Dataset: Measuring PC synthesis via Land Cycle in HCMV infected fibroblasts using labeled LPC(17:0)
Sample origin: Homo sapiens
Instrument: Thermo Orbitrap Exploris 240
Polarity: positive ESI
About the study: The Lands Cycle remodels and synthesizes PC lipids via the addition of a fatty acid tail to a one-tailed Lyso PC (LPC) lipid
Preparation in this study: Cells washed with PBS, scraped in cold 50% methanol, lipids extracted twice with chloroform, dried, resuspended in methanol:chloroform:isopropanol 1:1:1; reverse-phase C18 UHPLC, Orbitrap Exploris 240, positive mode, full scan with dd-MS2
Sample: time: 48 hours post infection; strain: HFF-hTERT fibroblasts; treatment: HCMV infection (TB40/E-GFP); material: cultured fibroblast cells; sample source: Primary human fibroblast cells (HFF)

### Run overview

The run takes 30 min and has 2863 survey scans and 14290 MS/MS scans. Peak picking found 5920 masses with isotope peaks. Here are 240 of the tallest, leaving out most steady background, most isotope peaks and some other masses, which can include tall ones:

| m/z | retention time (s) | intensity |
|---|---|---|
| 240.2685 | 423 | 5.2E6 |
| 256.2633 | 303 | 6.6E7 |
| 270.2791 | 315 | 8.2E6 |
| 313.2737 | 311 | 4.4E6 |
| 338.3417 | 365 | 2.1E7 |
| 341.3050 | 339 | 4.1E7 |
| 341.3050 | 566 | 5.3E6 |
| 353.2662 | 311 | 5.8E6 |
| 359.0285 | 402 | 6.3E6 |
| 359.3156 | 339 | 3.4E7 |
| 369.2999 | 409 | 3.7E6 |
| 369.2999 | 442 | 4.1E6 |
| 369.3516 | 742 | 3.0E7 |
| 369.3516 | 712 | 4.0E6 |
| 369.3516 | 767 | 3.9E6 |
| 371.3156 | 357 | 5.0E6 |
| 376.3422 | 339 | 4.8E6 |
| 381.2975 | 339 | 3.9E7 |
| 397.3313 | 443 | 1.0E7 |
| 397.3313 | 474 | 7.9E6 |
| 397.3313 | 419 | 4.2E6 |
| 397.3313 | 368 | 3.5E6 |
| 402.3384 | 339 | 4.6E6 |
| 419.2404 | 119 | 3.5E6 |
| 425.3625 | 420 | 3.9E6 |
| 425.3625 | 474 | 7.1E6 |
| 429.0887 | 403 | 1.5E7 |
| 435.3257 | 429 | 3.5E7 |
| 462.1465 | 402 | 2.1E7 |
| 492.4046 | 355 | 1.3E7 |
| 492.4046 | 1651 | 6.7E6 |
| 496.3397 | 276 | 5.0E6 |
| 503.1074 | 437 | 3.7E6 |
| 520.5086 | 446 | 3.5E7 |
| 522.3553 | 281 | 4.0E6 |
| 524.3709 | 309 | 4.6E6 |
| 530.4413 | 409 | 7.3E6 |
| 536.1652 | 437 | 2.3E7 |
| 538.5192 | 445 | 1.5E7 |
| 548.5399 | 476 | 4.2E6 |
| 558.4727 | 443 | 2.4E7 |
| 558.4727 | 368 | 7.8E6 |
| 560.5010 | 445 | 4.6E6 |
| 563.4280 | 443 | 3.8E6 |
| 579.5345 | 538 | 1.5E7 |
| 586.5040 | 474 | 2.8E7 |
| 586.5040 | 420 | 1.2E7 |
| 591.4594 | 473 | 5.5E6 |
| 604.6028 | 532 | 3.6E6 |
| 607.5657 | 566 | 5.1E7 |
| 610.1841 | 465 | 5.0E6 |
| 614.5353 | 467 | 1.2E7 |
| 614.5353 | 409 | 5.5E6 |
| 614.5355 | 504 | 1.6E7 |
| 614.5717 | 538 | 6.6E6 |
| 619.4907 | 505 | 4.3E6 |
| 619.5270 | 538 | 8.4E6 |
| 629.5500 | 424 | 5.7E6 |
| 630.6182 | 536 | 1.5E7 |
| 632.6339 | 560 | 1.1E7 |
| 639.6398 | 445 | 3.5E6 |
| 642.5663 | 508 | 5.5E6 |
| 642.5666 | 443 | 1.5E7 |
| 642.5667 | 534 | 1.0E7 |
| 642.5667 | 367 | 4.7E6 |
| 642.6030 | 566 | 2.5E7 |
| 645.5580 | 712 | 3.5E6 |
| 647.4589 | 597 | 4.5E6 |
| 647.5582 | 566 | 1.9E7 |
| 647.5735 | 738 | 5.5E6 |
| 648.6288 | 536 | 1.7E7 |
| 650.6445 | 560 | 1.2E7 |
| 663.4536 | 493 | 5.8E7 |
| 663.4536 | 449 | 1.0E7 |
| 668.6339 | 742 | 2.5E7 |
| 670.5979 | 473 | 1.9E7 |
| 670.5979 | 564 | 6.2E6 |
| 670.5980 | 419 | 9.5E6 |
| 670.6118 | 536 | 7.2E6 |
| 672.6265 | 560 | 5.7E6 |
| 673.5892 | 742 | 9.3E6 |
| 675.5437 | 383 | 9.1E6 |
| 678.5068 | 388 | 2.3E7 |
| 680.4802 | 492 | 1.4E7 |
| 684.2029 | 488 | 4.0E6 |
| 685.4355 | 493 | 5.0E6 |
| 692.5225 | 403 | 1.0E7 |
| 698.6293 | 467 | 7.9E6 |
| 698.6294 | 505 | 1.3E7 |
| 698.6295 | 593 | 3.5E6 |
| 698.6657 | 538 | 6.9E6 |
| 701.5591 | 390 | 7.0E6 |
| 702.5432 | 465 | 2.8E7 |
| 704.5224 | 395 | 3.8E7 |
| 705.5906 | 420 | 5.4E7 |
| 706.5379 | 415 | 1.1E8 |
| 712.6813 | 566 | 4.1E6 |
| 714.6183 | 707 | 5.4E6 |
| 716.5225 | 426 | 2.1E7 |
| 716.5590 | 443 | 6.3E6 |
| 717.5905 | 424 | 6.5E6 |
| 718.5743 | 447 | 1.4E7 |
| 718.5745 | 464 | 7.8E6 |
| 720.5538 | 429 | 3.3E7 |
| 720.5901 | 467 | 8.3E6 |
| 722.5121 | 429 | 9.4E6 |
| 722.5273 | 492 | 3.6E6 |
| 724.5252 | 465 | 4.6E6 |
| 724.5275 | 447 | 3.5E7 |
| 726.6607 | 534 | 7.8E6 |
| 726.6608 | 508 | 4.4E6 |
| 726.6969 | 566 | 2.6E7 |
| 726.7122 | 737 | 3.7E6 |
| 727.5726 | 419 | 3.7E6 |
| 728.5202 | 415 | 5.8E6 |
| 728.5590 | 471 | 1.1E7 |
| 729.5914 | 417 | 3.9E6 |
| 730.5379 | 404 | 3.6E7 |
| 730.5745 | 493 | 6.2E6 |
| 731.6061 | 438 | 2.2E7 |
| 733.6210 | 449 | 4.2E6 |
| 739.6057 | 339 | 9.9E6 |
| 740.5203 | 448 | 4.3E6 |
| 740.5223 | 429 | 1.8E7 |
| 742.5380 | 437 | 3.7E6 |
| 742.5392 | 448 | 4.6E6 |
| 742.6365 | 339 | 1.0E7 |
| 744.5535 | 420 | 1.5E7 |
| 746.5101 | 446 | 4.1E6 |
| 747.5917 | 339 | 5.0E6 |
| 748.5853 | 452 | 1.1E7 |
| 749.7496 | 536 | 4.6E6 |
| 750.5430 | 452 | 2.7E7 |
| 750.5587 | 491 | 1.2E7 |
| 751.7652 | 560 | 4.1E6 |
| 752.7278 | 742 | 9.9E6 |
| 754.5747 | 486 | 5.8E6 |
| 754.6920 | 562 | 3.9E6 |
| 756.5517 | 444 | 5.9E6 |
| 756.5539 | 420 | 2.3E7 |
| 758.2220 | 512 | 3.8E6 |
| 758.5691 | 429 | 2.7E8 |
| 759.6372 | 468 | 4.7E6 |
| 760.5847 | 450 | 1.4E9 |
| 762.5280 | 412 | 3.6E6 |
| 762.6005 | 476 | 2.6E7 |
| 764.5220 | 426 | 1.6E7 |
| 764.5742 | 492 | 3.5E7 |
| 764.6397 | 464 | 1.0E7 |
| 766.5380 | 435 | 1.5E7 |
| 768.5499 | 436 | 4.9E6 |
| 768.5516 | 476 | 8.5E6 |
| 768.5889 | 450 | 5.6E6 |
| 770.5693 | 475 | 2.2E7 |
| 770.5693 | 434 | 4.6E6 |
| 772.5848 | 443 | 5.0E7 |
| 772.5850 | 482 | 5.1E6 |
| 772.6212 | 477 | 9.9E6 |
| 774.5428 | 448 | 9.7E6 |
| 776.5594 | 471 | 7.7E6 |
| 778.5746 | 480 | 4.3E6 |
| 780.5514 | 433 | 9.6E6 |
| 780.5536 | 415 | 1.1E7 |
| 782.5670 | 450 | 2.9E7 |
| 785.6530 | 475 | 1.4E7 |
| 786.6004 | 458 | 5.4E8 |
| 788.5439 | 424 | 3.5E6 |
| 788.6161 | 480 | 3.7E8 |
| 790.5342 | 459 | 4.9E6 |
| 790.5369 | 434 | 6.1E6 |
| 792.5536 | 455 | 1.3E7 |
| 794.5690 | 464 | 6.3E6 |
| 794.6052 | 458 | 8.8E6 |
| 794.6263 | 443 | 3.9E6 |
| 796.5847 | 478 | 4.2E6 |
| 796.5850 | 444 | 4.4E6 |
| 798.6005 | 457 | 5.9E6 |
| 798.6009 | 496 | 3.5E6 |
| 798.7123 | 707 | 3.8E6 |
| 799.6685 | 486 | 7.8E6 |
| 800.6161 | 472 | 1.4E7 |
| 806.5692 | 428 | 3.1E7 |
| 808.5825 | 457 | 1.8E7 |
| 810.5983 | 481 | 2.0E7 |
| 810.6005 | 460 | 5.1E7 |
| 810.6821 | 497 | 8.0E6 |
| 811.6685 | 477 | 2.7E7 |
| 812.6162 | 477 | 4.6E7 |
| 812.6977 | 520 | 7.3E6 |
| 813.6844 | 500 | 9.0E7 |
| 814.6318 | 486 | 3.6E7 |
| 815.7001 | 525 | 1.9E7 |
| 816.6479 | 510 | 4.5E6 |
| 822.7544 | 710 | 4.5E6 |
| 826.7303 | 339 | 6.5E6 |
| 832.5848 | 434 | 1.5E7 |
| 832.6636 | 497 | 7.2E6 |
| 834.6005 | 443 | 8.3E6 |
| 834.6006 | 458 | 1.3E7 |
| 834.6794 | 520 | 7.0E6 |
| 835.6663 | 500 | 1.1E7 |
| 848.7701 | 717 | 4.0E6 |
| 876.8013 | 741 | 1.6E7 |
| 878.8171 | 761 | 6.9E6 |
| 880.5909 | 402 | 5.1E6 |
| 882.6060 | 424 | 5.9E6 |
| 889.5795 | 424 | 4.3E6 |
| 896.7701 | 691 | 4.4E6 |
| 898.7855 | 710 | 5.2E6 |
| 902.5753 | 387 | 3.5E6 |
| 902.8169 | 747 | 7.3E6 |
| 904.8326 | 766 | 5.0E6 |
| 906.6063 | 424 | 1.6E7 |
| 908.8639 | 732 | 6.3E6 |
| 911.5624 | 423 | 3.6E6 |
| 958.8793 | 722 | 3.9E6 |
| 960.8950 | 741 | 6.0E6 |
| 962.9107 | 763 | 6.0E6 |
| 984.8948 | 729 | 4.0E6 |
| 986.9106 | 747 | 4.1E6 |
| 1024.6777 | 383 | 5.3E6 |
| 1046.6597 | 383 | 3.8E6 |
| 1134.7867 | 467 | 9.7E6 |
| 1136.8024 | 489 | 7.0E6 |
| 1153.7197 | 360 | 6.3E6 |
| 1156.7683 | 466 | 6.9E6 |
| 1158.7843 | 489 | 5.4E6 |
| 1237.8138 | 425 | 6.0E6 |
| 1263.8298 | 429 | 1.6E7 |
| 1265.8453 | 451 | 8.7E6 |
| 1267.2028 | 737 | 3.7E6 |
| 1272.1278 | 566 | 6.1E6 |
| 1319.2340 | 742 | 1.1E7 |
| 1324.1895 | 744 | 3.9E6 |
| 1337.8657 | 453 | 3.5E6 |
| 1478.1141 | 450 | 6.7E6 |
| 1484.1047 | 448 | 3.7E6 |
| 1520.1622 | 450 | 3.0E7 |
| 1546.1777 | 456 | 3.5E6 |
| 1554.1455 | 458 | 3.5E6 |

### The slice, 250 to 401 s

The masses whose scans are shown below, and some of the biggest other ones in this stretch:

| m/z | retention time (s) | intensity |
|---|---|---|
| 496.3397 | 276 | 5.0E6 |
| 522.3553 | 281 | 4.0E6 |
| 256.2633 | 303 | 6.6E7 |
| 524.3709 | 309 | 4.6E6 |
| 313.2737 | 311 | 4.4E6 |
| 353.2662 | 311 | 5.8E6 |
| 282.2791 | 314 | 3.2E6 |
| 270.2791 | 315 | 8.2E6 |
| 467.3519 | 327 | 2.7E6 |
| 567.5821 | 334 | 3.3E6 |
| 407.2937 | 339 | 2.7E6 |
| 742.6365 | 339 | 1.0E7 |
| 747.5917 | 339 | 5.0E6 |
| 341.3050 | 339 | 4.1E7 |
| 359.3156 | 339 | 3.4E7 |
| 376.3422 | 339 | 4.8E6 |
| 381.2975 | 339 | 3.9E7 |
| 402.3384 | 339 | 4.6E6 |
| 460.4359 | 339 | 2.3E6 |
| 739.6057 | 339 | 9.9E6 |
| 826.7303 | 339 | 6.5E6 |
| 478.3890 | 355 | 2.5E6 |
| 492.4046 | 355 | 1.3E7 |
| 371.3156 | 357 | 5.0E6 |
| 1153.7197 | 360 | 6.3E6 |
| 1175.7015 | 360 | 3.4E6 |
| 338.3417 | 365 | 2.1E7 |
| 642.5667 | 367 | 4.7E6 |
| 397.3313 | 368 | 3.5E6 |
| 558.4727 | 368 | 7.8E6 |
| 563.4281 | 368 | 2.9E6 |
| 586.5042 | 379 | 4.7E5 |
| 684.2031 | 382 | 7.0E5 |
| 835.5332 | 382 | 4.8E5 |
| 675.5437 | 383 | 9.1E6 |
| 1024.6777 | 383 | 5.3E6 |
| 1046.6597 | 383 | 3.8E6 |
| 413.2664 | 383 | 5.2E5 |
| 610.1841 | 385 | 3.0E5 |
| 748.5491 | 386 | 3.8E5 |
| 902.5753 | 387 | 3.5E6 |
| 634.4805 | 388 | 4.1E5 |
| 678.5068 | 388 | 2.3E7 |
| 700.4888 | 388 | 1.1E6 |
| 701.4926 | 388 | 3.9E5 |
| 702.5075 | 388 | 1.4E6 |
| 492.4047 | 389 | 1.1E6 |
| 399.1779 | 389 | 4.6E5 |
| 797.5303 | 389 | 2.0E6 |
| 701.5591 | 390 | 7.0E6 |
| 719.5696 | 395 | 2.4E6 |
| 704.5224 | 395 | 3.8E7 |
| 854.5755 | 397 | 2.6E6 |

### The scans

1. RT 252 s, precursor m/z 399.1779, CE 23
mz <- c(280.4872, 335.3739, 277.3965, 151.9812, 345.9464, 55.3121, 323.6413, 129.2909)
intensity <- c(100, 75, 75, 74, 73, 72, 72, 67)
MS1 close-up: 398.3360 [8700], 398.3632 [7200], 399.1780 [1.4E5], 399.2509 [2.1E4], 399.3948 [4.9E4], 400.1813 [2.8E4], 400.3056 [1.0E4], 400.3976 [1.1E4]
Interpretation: Tentative composition C21H28NaO6+. A better scan would help confirm this. Much of the strong signal is not assigned to this ion.

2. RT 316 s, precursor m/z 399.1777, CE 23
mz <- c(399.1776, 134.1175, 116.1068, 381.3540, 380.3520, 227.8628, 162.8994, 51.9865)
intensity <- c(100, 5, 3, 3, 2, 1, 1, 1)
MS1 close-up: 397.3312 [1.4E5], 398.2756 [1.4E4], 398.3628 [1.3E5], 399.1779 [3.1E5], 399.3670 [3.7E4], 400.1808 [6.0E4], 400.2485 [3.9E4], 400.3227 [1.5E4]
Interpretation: No annotation.

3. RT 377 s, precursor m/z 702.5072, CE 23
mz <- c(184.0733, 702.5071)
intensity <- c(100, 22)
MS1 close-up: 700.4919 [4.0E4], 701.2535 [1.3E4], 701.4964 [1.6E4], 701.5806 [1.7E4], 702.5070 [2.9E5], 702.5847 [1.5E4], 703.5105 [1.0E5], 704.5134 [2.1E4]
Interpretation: Likely formula C38H72NO8P ([M+H]+, ion C38H73NO8P+). Class: Glycerophospholipids. A better scan would help confirm this.

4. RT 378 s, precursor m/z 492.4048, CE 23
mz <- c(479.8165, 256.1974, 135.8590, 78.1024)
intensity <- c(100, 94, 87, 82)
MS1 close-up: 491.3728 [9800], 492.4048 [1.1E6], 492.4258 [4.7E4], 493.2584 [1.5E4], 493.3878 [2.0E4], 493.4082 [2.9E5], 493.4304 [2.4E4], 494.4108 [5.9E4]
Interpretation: Tentative composition C30H54NO4+. A better scan would help confirm this. Much of the strong signal is not assigned to this ion.

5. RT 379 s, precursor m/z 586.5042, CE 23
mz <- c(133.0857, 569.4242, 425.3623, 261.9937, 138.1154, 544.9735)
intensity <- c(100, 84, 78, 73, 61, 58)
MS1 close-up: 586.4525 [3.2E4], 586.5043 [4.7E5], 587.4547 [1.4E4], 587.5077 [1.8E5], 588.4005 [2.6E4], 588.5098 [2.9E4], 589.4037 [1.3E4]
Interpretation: Tentative composition C34H68NO6+.

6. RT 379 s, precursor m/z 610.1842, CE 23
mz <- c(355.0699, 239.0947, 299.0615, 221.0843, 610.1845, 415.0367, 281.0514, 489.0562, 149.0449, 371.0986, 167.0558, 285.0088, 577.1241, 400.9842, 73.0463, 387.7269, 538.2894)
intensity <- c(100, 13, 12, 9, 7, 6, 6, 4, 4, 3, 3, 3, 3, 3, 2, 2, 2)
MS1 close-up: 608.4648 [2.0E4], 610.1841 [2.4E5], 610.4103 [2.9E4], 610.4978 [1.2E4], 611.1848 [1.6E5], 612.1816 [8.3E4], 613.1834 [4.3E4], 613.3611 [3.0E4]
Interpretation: Likely siloxane background ion.

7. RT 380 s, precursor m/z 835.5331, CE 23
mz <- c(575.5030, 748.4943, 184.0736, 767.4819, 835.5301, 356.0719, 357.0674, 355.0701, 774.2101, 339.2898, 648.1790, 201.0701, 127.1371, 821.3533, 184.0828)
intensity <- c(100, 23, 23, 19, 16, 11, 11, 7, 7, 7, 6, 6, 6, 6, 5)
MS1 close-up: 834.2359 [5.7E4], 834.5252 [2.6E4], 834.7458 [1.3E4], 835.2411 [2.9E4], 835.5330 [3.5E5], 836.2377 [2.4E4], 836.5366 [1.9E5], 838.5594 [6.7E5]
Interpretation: Likely formula C43H79O13P ([M+H]+, ion C43H80O13P+). Class: Glycerophospholipids.

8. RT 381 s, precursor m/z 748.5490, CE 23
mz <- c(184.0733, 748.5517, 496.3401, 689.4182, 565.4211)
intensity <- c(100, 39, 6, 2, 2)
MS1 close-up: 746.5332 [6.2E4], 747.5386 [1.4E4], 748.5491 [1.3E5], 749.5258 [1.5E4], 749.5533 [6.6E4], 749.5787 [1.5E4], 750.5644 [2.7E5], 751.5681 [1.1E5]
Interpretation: Assigned product ions: 496.3401 C24H51NO7P+, 184.0733 C5H15NO4P+. Likely formula C40H78NO9P ([M+H]+, ion C40H79NO9P+).

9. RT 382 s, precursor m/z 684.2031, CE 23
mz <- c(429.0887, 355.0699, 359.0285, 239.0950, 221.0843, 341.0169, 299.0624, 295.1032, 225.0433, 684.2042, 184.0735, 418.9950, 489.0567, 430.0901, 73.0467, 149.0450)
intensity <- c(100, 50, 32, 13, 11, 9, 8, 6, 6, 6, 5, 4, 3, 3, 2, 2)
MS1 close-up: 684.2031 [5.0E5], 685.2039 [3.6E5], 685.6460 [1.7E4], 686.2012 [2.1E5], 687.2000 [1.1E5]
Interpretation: Likely siloxane background ion.

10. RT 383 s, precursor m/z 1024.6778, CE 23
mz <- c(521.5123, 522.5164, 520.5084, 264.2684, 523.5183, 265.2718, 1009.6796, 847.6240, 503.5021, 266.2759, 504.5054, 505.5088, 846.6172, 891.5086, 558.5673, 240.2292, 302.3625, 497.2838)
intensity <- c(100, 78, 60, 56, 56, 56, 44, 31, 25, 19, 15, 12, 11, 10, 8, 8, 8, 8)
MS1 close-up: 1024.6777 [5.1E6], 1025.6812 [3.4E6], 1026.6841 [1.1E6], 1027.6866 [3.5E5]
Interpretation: Ion formula C52H98NO18+; adduct and structure open. Much of the strong signal is not assigned to this ion.

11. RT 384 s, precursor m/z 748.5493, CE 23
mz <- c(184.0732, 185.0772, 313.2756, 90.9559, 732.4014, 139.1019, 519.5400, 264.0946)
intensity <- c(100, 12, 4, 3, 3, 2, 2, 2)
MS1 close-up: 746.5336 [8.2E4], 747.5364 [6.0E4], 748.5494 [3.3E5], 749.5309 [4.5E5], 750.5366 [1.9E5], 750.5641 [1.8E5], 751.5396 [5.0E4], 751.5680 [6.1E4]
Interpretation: Likely the lipid PS O-34:1 (C40H78NO9P, [M+H]+).

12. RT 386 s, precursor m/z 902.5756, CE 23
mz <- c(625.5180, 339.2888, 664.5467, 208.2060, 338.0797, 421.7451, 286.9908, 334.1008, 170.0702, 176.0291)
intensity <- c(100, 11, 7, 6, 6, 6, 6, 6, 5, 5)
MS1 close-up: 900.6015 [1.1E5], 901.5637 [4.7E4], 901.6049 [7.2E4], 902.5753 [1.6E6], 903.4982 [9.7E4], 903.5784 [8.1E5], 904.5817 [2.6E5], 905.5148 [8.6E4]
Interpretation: Assigned product ions: 339.2888 C21H39O3+, 338.0797 C15H17NO6P+, 208.2060 C14H26N+. Level 3: PI 38:5 | C47H81O13P | [M+NH4]+.

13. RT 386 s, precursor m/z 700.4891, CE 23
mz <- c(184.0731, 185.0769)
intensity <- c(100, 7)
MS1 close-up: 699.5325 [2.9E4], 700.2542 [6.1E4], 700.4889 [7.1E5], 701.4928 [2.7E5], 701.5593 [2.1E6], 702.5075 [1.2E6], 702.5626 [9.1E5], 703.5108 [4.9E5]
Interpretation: Tentative composition C36H72NNaO8P+.

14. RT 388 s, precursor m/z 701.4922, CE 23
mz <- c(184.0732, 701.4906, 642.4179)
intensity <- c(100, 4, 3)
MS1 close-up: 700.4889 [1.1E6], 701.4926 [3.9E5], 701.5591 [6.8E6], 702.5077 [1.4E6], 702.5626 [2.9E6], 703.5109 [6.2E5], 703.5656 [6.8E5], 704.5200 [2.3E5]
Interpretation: Tentative composition C36H72NNaO8P+. What was isolated is the M+1 isotope of that ion. The spectrum may be mixed.

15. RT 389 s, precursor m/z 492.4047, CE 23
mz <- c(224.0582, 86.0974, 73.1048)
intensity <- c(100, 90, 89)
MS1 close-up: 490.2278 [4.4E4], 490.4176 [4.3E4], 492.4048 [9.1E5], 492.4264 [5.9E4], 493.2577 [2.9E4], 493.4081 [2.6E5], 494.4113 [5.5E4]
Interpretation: Tentative composition C30H54NO4+. A better scan would help confirm this.

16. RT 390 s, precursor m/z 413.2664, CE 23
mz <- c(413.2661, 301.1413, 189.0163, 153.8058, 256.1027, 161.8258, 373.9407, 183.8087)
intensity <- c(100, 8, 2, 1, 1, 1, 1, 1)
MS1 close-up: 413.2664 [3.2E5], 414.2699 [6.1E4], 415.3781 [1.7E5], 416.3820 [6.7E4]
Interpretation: Tentatively Dioctyl Phthalate, CCCCCCCCOC(=O)c1ccccc1C(=O)OCCCCCCCC or a related isomer (C24H38O4, [M+Na]+). Class: Benzene and substituted derivatives.

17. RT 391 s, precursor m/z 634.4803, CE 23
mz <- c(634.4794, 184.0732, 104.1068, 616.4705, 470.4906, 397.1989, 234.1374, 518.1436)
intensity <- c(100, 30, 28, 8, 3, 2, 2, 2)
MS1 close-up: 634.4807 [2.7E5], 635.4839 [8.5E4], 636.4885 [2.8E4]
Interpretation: Assigned ions: 616.4705 C34H67NO6P+, 184.0732 C5H15NO4P+, 104.1068 C5H14NO+. Likely formula C34H68NO7P ([M+H]+, ion C34H69NO7P+).

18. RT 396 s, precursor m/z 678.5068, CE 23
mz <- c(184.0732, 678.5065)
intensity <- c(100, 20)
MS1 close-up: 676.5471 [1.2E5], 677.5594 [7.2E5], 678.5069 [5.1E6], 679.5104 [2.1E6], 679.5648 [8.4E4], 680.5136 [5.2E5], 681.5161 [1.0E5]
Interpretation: [M+H]+ of PC 28:0, C36H72NO8P.

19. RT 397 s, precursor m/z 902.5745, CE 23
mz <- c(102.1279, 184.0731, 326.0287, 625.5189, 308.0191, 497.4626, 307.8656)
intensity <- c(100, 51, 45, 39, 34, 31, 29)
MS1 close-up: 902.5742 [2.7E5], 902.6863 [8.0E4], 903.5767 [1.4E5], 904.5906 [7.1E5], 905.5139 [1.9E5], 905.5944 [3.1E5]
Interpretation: Tentative composition C47H85NO13P+. A better scan would help confirm this.

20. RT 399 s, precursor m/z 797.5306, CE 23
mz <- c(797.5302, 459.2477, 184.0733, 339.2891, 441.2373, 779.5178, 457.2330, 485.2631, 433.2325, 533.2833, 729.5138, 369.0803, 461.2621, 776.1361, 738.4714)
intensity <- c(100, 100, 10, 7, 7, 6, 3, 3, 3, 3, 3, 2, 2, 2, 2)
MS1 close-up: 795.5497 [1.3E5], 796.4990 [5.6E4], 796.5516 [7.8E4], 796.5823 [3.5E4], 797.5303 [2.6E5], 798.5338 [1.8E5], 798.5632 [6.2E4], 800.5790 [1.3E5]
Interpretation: Tentative composition C42H79NaO10P+. Class: Glycerophospholipids.

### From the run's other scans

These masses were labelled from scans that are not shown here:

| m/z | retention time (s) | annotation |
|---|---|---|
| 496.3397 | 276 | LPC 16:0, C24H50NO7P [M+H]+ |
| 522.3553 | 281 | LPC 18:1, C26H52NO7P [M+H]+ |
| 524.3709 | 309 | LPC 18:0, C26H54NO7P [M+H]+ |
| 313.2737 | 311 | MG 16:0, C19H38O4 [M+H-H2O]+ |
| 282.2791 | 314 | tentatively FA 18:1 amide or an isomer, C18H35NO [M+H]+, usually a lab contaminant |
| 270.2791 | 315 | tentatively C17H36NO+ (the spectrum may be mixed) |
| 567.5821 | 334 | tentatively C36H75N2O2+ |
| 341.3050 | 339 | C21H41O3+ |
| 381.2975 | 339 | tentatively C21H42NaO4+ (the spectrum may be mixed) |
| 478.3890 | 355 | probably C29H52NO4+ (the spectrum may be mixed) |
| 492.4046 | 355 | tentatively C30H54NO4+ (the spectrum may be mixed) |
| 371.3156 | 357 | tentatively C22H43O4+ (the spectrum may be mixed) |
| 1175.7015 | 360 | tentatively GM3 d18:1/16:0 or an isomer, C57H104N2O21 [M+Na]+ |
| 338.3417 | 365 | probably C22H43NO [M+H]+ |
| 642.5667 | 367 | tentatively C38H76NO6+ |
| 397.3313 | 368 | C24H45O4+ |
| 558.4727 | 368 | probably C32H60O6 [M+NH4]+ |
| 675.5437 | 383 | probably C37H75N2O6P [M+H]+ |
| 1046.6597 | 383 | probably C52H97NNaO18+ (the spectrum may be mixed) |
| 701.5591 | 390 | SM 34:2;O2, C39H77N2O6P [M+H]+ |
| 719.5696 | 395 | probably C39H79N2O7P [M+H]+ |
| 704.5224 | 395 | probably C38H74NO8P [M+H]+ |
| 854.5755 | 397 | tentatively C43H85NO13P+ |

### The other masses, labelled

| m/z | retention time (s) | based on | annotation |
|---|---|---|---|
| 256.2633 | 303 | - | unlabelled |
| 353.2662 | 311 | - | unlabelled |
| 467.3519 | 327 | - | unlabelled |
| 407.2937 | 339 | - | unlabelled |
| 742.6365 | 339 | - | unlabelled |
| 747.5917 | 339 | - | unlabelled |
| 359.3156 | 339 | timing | probably [M+H]+ of the molecule that gives 381.2975 (tentatively C21H42O4) |
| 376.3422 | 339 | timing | probably [M+NH4]+ of the molecule that gives 381.2975 (tentatively C21H42O4) |
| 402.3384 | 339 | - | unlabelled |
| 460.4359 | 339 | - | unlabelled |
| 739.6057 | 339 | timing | probably [2M+Na]+ of the molecule that gives 381.2975 (tentatively C21H42O4) |
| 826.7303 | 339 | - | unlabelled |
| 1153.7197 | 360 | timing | probably [M+H]+ of the molecule that gives 1175.7015 (tentatively GM3 d18:1/16:0 or an isomer) |
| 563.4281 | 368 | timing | probably [M+Na]+ of the molecule that gives 558.4727 (C32H60O6) |
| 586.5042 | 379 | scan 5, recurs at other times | tentatively C34H68NO6+ (perhaps background, or a peak's tail) |
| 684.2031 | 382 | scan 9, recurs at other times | probably a siloxane background ion (perhaps background, or a peak's tail) |
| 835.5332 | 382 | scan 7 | probably C43H79O13P [M+H]+ |
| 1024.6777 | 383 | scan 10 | probably C52H98NO18+ (the spectrum may be mixed) |
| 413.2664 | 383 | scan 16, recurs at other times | tentatively Dioctyl Phthalate or an isomer, C24H38O4 [M+Na]+, usually a lab contaminant (perhaps background, or a peak's tail) |
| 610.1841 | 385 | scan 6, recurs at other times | probably a siloxane background ion (perhaps background, or a peak's tail) |
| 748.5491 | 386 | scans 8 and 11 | likely PS O-34:1, C40H78NO9P [M+H]+ |
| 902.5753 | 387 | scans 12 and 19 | PI 38:5, C47H81O13P [M+NH4]+ |
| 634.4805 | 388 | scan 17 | probably C34H68NO7P [M+H]+ |
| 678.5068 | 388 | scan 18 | PC 28:0, C36H72NO8P [M+H]+ |
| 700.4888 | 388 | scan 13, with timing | probably [M+Na]+ of the molecule that gives 678.5068 (PC 28:0) |
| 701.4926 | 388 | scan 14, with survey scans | probably an isotope peak of 700.4888 |
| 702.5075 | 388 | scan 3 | probably C38H72NO8P [M+H]+ |
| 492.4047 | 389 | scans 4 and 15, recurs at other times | tentatively C30H54NO4+ (the spectrum may be mixed) (perhaps background, or a peak's tail) |
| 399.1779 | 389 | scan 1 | tentatively C21H28NaO6+ (the spectrum may be mixed) |
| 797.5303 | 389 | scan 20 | tentatively C42H79NaO10P+ |

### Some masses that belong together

- At 339 s, 4 masses probably come from one molecule, C21H42O4: 381.2975 [M+Na]+, 359.3156 [M+H]+, 376.3422 [M+NH4]+ and 739.6057 [2M+Na]+.
- At 360 s, 2 masses probably come from one molecule, tentatively GM3 d18:1/16:0 or an isomer (C57H104N2O21): 1175.7015 [M+Na]+ and 1153.7197 [M+H]+.
- At 368 s, 2 masses probably come from one molecule, C32H60O6: 558.4727 [M+NH4]+ and 563.4281 [M+Na]+.
- At 388 s, 2 masses probably come from one molecule, PC 28:0 (C36H72NO8P): 678.5068 [M+H]+ and 700.4888 [M+Na]+.